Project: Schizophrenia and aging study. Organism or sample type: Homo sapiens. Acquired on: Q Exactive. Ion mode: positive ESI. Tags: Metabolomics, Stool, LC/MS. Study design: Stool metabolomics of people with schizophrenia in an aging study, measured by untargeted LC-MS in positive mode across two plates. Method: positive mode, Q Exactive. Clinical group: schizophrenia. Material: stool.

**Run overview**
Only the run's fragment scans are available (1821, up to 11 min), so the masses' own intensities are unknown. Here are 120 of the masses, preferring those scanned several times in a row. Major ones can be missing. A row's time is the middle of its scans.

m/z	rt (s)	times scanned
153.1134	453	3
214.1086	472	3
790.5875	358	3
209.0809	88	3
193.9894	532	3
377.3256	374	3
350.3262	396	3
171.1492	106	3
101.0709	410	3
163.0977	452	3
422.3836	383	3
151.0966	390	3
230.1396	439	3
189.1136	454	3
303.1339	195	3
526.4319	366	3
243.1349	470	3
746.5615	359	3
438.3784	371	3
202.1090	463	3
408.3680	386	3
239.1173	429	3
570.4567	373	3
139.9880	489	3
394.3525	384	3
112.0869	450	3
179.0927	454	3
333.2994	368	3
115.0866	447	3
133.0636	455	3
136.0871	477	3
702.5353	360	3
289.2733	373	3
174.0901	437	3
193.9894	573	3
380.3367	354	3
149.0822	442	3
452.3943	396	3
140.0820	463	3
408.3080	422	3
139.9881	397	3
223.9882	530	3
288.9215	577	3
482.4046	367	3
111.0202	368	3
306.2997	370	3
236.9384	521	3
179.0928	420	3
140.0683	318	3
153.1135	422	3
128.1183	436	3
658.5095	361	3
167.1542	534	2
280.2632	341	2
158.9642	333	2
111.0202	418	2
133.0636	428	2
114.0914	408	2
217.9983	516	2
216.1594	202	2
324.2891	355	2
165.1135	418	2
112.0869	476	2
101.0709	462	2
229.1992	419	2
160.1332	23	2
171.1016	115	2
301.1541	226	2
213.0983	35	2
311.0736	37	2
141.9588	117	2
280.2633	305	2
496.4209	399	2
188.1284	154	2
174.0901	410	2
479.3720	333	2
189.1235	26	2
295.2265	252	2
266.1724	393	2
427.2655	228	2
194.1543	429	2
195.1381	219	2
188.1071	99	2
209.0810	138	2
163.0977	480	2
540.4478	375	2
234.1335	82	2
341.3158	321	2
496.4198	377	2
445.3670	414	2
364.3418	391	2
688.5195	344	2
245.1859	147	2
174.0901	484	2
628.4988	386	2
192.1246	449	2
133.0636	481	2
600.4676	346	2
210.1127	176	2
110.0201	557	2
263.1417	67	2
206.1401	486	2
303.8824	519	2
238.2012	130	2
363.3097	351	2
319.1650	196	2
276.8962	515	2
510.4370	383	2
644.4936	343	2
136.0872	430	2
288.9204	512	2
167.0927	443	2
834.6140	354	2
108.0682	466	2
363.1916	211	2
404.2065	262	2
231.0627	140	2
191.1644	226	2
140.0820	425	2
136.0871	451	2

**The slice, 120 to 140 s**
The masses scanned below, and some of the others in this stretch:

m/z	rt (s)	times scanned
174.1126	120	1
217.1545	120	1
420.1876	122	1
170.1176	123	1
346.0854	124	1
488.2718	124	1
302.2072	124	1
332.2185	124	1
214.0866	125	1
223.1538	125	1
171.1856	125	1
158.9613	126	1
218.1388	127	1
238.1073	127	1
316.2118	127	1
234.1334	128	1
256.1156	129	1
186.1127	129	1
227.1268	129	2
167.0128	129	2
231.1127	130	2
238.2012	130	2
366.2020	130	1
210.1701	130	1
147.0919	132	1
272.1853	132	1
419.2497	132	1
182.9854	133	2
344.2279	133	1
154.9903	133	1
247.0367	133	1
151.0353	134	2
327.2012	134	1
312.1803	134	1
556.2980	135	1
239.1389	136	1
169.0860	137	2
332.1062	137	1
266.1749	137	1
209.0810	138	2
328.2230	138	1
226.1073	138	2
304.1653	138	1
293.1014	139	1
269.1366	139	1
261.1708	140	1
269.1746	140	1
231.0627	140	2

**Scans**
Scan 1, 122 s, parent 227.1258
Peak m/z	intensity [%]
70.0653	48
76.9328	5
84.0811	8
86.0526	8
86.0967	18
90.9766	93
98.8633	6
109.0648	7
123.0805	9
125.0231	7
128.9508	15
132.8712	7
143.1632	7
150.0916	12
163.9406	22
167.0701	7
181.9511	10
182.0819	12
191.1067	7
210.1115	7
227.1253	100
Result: By mass alone: 150.0916 C9H12NO+, 125.0231 C6H5O3+, 109.0648 C7H9O+, 86.0967 C5H12N+, 84.0811 C5H10N+, 70.0653 C4H8N+.

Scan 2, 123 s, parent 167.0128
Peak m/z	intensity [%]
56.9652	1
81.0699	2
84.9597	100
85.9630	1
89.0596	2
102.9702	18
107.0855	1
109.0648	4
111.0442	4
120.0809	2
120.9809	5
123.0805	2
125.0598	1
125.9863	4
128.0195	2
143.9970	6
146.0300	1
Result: Likely inorganic or metal-containing ion. Confidence 0.80.

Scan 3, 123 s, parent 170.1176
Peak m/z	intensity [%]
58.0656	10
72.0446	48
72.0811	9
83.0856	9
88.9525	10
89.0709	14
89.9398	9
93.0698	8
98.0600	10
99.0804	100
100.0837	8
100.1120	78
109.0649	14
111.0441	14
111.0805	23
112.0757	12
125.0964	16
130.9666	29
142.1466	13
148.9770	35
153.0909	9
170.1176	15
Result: Best ion formula, uncertain: C9H16NO2+. Confidence 0.88.
Assigned peaks:
  m/z 170.1176 precursor
  m/z 153.0909 C9H13O2+
  m/z 125.0964 C8H13O+
  m/z 112.0757 C6H10NO+
  m/z 111.0805 C7H11O+
  m/z 111.0441 C6H7O2+
  m/z 109.0649 C7H9O+
  m/z 100.1120 C6H14N+
  m/z 99.0804 C6H11O+
  m/z 98.0600 C5H8NO+
  m/z 93.0698 C7H9+
  m/z 83.0856 C6H11+
  m/z 72.0811 C4H10N+
  m/z 72.0446 C3H6NO+
  m/z 58.0656 C3H8N+

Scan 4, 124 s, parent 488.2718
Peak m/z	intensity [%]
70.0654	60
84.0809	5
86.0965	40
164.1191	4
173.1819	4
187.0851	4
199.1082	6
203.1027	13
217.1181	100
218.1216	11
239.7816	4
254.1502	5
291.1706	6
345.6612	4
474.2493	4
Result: Likely formula C21H37N5O8 ([M+H]+, ion C21H38N5O8+). Confidence 0.91. Class: Polypeptides.
Assigned peaks:
  m/z 291.1706 C16H23N2O3+
  m/z 254.1502 C12H20N3O3+
  m/z 217.1181 C9H17N2O4+
  m/z 203.1027 C8H15N2O4+
  m/z 199.1082 C9H15N2O3+
  m/z 164.1191 C9H14N3+
  m/z 86.0965 C5H12N+
  m/z 84.0809 C5H10N+
  m/z 70.0654 C4H8N+

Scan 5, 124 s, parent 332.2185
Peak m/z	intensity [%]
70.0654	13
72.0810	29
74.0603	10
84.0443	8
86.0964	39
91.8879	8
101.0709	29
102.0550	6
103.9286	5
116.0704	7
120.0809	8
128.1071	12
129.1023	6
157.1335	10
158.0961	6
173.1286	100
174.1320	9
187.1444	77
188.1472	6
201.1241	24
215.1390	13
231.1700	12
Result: Likely formula C15H29N3O5 ([M+H]+, ion C15H30N3O5+). Confidence 0.95.
Chance of each structure for C15H29N3O5 [M+H]+:
  Thr-Val-Leu, CC(C)CC(NC(=O)C(NC(=O)C(N)C(C)O)C(C)C)C(=O)O (20%)
  Thr-Val-Ile, CCC(C)C(NC(=O)C(NC(=O)C(N)C(C)O)C(C)C)C(=O)O (14%)
  not listed (66%)
Assigned peaks:
  m/z 231.1700 C11H23N2O3+
  m/z 215.1390 C10H19N2O3+
  m/z 201.1241 C9H17N2O3+
  m/z 187.1444 C9H19N2O2+
  m/z 173.1286 C8H17N2O2+
  m/z 158.0961 C11H12N+
  m/z 157.1335 C8H17N2O+
  m/z 129.1023 C6H13N2O+
  m/z 128.1071 C7H14NO+
  m/z 120.0809 C8H10N+
  m/z 116.0704 C5H10NO2+
  m/z 102.0550 C4H8NO2+
  m/z 101.0709 C4H9N2O+
  m/z 86.0964 C5H12N+
  m/z 84.0443 C4H6NO+
  m/z 74.0603 C3H8NO+
  m/z 72.0810 C4H10N+
  m/z 70.0654 C4H8N+

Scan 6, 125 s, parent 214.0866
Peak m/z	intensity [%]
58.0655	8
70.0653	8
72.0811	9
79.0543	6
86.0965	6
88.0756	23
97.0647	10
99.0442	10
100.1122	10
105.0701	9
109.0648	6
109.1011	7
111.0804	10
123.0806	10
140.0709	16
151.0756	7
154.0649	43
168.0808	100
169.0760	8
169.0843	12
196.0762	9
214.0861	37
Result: Composition C13H12NO2+; not identified further. Confidence 0.99.
Assigned peaks:
  m/z 214.0861 precursor
  m/z 196.0762 C13H10NO+
  m/z 168.0808 C12H10N+
  m/z 154.0649 C11H8N+
  m/z 109.0648 C7H9O+
  m/z 105.0701 C8H9+
  m/z 99.0442 C5H7O2+
  m/z 79.0543 C6H7+

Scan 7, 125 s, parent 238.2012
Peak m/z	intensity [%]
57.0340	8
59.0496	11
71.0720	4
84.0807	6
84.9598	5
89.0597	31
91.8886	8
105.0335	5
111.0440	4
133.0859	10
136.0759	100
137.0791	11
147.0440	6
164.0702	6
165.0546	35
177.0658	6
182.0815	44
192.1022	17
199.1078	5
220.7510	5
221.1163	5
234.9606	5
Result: Best ion formula, uncertain: C11H28NO4+. The call may need more than this one scan. Some main peaks are unassigned, so the spectrum may be mixed.

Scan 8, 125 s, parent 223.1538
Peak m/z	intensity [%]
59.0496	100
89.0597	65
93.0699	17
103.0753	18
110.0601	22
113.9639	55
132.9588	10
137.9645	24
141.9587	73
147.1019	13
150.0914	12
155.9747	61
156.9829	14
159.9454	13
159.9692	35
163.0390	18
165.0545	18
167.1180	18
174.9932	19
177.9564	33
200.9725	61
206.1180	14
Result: Likely formula C10H22O5 ([M+H]+, ion C10H23O5+). Some main peaks are unassigned, so the spectrum may be mixed.

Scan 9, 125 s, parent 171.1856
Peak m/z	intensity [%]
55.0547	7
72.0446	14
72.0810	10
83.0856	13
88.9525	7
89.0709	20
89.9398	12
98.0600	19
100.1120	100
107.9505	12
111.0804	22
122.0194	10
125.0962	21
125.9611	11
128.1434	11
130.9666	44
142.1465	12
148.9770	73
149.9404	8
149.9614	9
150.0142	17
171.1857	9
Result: Likely formula C10H22N2 ([M+H]+, ion C10H23N2+). Some main peaks are unassigned, so the spectrum may be mixed.

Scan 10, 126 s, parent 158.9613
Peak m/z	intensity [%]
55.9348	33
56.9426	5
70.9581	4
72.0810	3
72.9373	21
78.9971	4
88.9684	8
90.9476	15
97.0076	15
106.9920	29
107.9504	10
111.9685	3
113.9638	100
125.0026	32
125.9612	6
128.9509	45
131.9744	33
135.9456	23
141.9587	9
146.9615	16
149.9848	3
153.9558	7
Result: Likely salt cluster ion. Confidence 0.80.

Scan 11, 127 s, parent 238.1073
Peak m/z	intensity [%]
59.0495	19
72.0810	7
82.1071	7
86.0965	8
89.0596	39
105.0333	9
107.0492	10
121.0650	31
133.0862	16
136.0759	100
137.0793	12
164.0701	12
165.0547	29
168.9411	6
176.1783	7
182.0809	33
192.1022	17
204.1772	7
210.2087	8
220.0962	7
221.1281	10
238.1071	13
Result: C12H15NO4, [M+H]+: CCC(=O)NC(Cc1ccc(O)cc1)C(=O)O or an isomer (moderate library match).
Assigned peaks:
  m/z 238.1071 precursor
  m/z 220.0962 C12H14NO3+
  m/z 192.1022 C11H14NO2+
  m/z 182.0809 C9H12NO3+
  m/z 165.0547 C9H9O3+
  m/z 136.0759 C8H10NO+
  m/z 133.0862 C6H13O3+
  m/z 121.0650 C8H9O+
  m/z 89.0596 C4H9O2+
  m/z 86.0965 C5H12N+
  m/z 72.0810 C4H10N+

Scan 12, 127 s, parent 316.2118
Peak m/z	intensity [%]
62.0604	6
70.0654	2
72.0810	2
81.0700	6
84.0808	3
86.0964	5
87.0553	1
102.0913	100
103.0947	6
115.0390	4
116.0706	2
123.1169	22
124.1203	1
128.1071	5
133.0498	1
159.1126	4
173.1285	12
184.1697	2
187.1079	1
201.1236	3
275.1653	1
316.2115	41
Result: Likely formula C16H29NO5 ([M+H]+, ion C16H30NO5+). Confidence 0.89.
Chance of each structure for C16H29NO5 [M+H]+:
  COC(=O)CCC(=O)OCCN1C(C)(C)CC(O)CC1(C)C (11%)
  CC1(C)CC(OC(=O)CCCC(=O)O)CC(C)(C)N1CCO (in silico) (3%)
  COC(=O)CCC(=O)OC1CC(C)(C)N(CCO)C(C)(C)C1 (in silico) (3%)
  not listed (83%)
Assigned peaks:
  m/z 316.2115 precursor
  m/z 128.1071 C7H14NO+
  m/z 123.1169 C9H15+
  m/z 115.0390 C5H7O3+
  m/z 102.0913 C5H12NO+
  m/z 86.0964 C5H12N+
  m/z 81.0700 C6H9+
  m/z 62.0604 C2H8NO+

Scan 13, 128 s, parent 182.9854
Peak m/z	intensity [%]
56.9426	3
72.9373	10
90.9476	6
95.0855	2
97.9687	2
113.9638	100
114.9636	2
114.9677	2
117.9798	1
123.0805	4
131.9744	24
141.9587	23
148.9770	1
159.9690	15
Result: Likely inorganic or metal-containing ion. Confidence 0.80.

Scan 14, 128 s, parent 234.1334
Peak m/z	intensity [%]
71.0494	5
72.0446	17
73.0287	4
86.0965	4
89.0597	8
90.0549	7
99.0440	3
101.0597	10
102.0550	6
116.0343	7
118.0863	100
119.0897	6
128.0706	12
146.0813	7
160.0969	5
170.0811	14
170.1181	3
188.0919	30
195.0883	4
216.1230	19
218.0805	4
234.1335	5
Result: Likely formula C10H19NO5 ([M+H]+, ion C10H20NO5+). Confidence 0.98. Class: Carboxylic acids and derivatives.
Assigned peaks:
  m/z 234.1335 precursor
  m/z 216.1230 C10H18NO4+
  m/z 188.0919 C8H14NO4+
  m/z 170.0811 C8H12NO3+
  m/z 160.0969 C7H14NO3+
  m/z 146.0813 C6H12NO3+
  m/z 128.0706 C6H10NO2+
  m/z 118.0863 C5H12NO2+
  m/z 116.0343 C4H6NO3+
  m/z 102.0550 C4H8NO2+
  m/z 101.0597 C5H9O2+
  m/z 90.0549 C3H8NO2+
  m/z 89.0597 C4H9O2+
  m/z 86.0965 C5H12N+
  m/z 72.0446 C3H6NO+
  m/z 71.0494 C4H7O+

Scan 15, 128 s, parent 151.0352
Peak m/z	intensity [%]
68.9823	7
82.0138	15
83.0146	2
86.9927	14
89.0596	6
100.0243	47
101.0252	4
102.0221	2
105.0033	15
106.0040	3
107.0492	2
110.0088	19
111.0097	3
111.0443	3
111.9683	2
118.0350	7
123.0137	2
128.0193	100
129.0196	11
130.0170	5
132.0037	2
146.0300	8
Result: Reads as magnesium adduct ion (MgC5H7N2O2+). Confidence 0.79.

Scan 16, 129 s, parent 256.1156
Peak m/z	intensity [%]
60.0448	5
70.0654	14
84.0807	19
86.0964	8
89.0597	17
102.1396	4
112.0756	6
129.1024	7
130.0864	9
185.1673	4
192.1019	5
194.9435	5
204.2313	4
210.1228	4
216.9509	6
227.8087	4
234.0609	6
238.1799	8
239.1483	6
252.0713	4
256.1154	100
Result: Comes out with scan 14, and together they fit one molecule, C10H19NO5, as [M+H]+ there and [M+Na]+ here. So this ion is probably C10H19NNaO5+.
Assigned peaks:
  m/z 256.1154 precursor
  m/z 130.0864 C6H12NO2+
  m/z 112.0756 C6H10NO+
  m/z 89.0597 C4H9O2+
  m/z 86.0964 C5H12N+
  m/z 84.0807 C5H10N+
  m/z 70.0654 C4H8N+
  m/z 60.0448 C2H6NO+

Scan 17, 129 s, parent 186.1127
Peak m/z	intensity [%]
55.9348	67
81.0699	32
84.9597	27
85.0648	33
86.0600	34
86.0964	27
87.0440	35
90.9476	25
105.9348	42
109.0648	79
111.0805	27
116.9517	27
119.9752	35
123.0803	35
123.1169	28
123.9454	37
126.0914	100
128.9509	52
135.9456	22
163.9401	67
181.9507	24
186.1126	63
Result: Composition C9H16NO3+; not identified further.

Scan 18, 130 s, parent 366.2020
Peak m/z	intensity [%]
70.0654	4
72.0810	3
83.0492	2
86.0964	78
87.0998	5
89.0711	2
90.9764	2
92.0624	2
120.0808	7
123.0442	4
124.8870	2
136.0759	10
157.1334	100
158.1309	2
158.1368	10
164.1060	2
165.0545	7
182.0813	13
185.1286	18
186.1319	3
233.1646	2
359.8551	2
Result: Likely formula C18H27N3O5 ([M+H]+, ion C18H28N3O5+). Confidence 0.98. Class: Polypeptides.
Chance of each structure for C18H27N3O5 [M+H]+:
  Ile-Ala-Tyr, CCC(C)C(N)C(=O)NC(C)C(=O)NC(Cc1ccc(O)cc1)C(=O)O (17%)
  Ala-Ile-Tyr, CCC(C)C(NC(=O)C(C)N)C(=O)NC(Cc1ccc(O)cc1)C(=O)O (10%)
  Leu-Ala-Tyr, CC(C)CC(N)C(=O)NC(C)C(=O)NC(Cc1ccc(O)cc1)C(=O)O (6%)
  not listed (67%)
Assigned peaks:
  m/z 185.1286 C9H17N2O2+
  m/z 182.0813 C9H12NO3+
  m/z 165.0545 C9H9O3+
  m/z 157.1334 C8H17N2O+
  m/z 136.0759 C8H10NO+
  m/z 120.0808 C8H10N+
  m/z 86.0964 C5H12N+

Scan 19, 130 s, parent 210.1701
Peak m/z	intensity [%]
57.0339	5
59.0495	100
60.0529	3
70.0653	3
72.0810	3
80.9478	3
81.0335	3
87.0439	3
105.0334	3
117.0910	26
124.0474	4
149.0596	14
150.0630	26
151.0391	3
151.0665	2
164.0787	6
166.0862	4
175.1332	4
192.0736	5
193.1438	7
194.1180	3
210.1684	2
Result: Likely formula C9H20O4 ([M+NH4]+, ion C9H24NO4+). Confidence 0.94. Class: Organooxygen compounds.
Chance of each structure for C9H20O4 [M+NH4]+:
  2-[2-(2-hydroxypropoxy)propoxy]propan-1-ol, CC(O)COC(C)COC(C)CO (8%)
  3-[3-(3-hydroxypropoxy)propoxy]propan-1-ol, OCCCOCCCOCCCO (8%)
  not listed (84%)
Assigned peaks:
  m/z 210.1684 precursor
  m/z 193.1438 C9H21O4+
  m/z 117.0910 C6H13O2+
  m/z 59.0495 C3H7O+
  m/z 57.0339 C3H5O+

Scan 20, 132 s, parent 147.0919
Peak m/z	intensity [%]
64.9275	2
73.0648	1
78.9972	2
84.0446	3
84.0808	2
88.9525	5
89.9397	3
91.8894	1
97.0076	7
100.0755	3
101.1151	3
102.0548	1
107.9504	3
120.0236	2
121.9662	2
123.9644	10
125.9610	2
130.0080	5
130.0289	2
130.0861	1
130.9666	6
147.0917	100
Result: Not annotated.

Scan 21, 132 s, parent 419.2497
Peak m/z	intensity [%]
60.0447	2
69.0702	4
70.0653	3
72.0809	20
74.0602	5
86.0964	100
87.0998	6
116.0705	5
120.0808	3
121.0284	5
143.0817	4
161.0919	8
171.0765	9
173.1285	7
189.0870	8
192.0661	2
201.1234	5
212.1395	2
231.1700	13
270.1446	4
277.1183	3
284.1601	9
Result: Likely formula C18H34N4O7 ([M+H]+, ion C18H35N4O7+). Confidence 0.94.
Chance of each structure for C18H34N4O7 [M+H]+:
  CC(C)CC(NC(=O)C(CO)NC(=O)C(N)C(C)O)C(=O)NC(C(=O)O)C(C)C (in silico) (6%)
  CCC(C)C(NC(=O)C(CO)NC(=O)C(N)C(C)O)C(=O)NC(C(=O)O)C(C)C (in silico) (5%)
  not listed (89%)
Assigned peaks:
  m/z 284.1601 C13H22N3O4+
  m/z 231.1700 C11H23N2O3+
  m/z 201.1234 C9H17N2O3+
  m/z 189.0870 C7H13N2O4+
  m/z 173.1285 C8H17N2O2+
  m/z 171.0765 C7H11N2O3+
  m/z 161.0919 C6H13N2O3+
  m/z 121.0284 C7H5O2+
  m/z 116.0705 C5H10NO2+
  m/z 86.0964 C5H12N+
  m/z 74.0602 C3H8NO+
  m/z 72.0809 C4H10N+

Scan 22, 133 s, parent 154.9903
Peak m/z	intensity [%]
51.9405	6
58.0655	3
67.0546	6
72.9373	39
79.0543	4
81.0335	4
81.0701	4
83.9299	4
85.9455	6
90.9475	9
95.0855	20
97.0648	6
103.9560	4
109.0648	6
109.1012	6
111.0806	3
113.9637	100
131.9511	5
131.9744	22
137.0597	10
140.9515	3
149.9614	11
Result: Reads as iron adduct ion (FeC4H7N2O+). Confidence 0.97.

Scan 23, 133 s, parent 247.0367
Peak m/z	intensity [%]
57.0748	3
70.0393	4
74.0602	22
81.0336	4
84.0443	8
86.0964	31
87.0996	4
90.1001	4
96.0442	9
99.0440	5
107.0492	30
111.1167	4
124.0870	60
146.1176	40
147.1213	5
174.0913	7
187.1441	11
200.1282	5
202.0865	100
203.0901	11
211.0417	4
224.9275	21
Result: By mass alone: 107.0492 C7H7O+, 99.0440 C5H7O2+, 96.0442 C5H6NO+, 84.0443 C4H6NO+, 74.0602 C3H8NO+.

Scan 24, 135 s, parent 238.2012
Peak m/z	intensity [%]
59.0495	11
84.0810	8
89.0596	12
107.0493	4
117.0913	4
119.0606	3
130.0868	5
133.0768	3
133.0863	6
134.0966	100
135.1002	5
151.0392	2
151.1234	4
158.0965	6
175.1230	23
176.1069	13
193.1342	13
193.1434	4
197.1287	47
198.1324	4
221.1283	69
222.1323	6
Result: Best ion formula, uncertain: C11H28NO4+. The call may need more than this one scan. Some main peaks are unassigned, so the spectrum may be mixed.

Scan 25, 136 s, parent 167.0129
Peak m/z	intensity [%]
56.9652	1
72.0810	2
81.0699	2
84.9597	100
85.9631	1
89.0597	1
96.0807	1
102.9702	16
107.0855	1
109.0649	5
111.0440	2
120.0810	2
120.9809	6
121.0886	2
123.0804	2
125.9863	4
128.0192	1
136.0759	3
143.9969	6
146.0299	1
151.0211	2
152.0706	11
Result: Likely inorganic or metal-containing ion. Confidence 0.80.

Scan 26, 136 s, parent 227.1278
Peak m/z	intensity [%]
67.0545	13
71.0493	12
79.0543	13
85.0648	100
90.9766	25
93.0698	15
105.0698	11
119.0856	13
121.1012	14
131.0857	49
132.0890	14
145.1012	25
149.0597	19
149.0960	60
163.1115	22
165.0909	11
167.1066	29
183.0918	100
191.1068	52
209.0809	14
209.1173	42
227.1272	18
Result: Composition C12H19O4+; not identified further. Confidence 1.00.
Assigned peaks:
  m/z 227.1272 precursor
  m/z 209.1173 C12H17O3+
  m/z 191.1068 C12H15O2+
  m/z 167.1066 C10H15O2+
  m/z 165.0909 C10H13O2+
  m/z 163.1115 C11H15O+
  m/z 149.0960 C10H13O+
  m/z 149.0597 C9H9O2+
  m/z 145.1012 C11H13+
  m/z 131.0857 C10H11+
  m/z 121.1012 C9H13+
  m/z 119.0856 C9H11+
  m/z 105.0698 C8H9+
  m/z 93.0698 C7H9+
  m/z 85.0648 C5H9O+
  m/z 79.0543 C6H7+
  m/z 71.0493 C4H7O+
  m/z 67.0545 C5H7+

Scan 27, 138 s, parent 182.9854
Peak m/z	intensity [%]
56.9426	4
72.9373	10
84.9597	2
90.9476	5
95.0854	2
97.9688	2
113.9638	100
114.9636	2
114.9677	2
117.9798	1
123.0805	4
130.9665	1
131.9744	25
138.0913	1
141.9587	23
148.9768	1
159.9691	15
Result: Likely inorganic or metal-containing ion. Confidence 0.80.

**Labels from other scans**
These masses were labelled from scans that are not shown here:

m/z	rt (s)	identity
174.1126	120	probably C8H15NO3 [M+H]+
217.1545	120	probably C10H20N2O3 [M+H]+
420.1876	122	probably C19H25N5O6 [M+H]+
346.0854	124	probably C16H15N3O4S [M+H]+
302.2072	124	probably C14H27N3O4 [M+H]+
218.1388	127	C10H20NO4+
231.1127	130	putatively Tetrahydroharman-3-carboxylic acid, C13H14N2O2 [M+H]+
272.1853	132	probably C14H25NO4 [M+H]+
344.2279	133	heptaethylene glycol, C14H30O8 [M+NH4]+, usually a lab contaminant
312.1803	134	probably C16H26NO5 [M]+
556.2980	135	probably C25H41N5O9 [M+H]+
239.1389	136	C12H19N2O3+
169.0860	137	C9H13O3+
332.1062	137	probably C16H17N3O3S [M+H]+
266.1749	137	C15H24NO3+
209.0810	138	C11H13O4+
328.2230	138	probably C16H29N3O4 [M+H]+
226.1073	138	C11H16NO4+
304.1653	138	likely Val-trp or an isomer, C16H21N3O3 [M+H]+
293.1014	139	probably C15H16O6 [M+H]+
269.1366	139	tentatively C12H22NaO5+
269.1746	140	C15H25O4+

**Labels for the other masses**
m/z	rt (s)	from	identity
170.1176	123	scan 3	tentatively C9H16NO2+
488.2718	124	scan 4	probably C21H37N5O8 [M+H]+
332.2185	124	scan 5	probably C15H29N3O5 [M+H]+
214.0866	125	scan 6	C13H12NO2+
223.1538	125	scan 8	probably C10H22O5 [M+H]+ (the spectrum may be mixed)
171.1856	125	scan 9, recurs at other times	probably C10H22N2 [M+H]+ (the spectrum may be mixed) (perhaps background, or a peak's tail)
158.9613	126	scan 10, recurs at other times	probably a salt cluster ion (perhaps background, or a peak's tail)
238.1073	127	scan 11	tentatively CCC(=O)NC(Cc1ccc(O)cc1)C(=O)O or an isomer, C12H15NO4 [M+H]+
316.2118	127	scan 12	probably C16H29NO5 [M+H]+
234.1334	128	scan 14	probably C10H19NO5 [M+H]+
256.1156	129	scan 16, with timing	probably [M+Na]+ of the molecule that gives 234.1334 (C10H19NO5)
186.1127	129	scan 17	probably C9H16NO3+
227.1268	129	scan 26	C12H19O4+
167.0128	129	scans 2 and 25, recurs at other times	probably an inorganic or metal-containing ion (perhaps background, or a peak's tail)
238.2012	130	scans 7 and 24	tentatively C11H28NO4+ (the spectrum may be mixed)
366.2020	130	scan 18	probably C18H27N3O5 [M+H]+
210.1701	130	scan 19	probably C9H20O4 [M+NH4]+
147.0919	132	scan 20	unknown
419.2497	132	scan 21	probably C18H34N4O7 [M+H]+
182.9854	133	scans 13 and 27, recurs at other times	probably an inorganic or metal-containing ion (perhaps background, or a peak's tail)
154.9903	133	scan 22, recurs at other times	probably an iron adduct ion (perhaps background, or a peak's tail)
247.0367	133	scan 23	unknown
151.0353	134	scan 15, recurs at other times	probably a magnesium adduct ion (perhaps background, or a peak's tail)
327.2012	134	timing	probably [M+H]+ of the molecule that gives 344.2279 (heptaethylene glycol), usually a lab contaminant
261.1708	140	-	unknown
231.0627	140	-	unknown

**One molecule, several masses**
- At 128 s, 2 masses probably come from one molecule, C10H19NO5: 234.1334 [M+H]+ and 256.1156 [M+Na]+.
- At 133 s, 2 masses probably come from one molecule, heptaethylene glycol (C14H30O8), usually a lab contaminant: 344.2279 [M+NH4]+ and 327.2012 [M+H]+.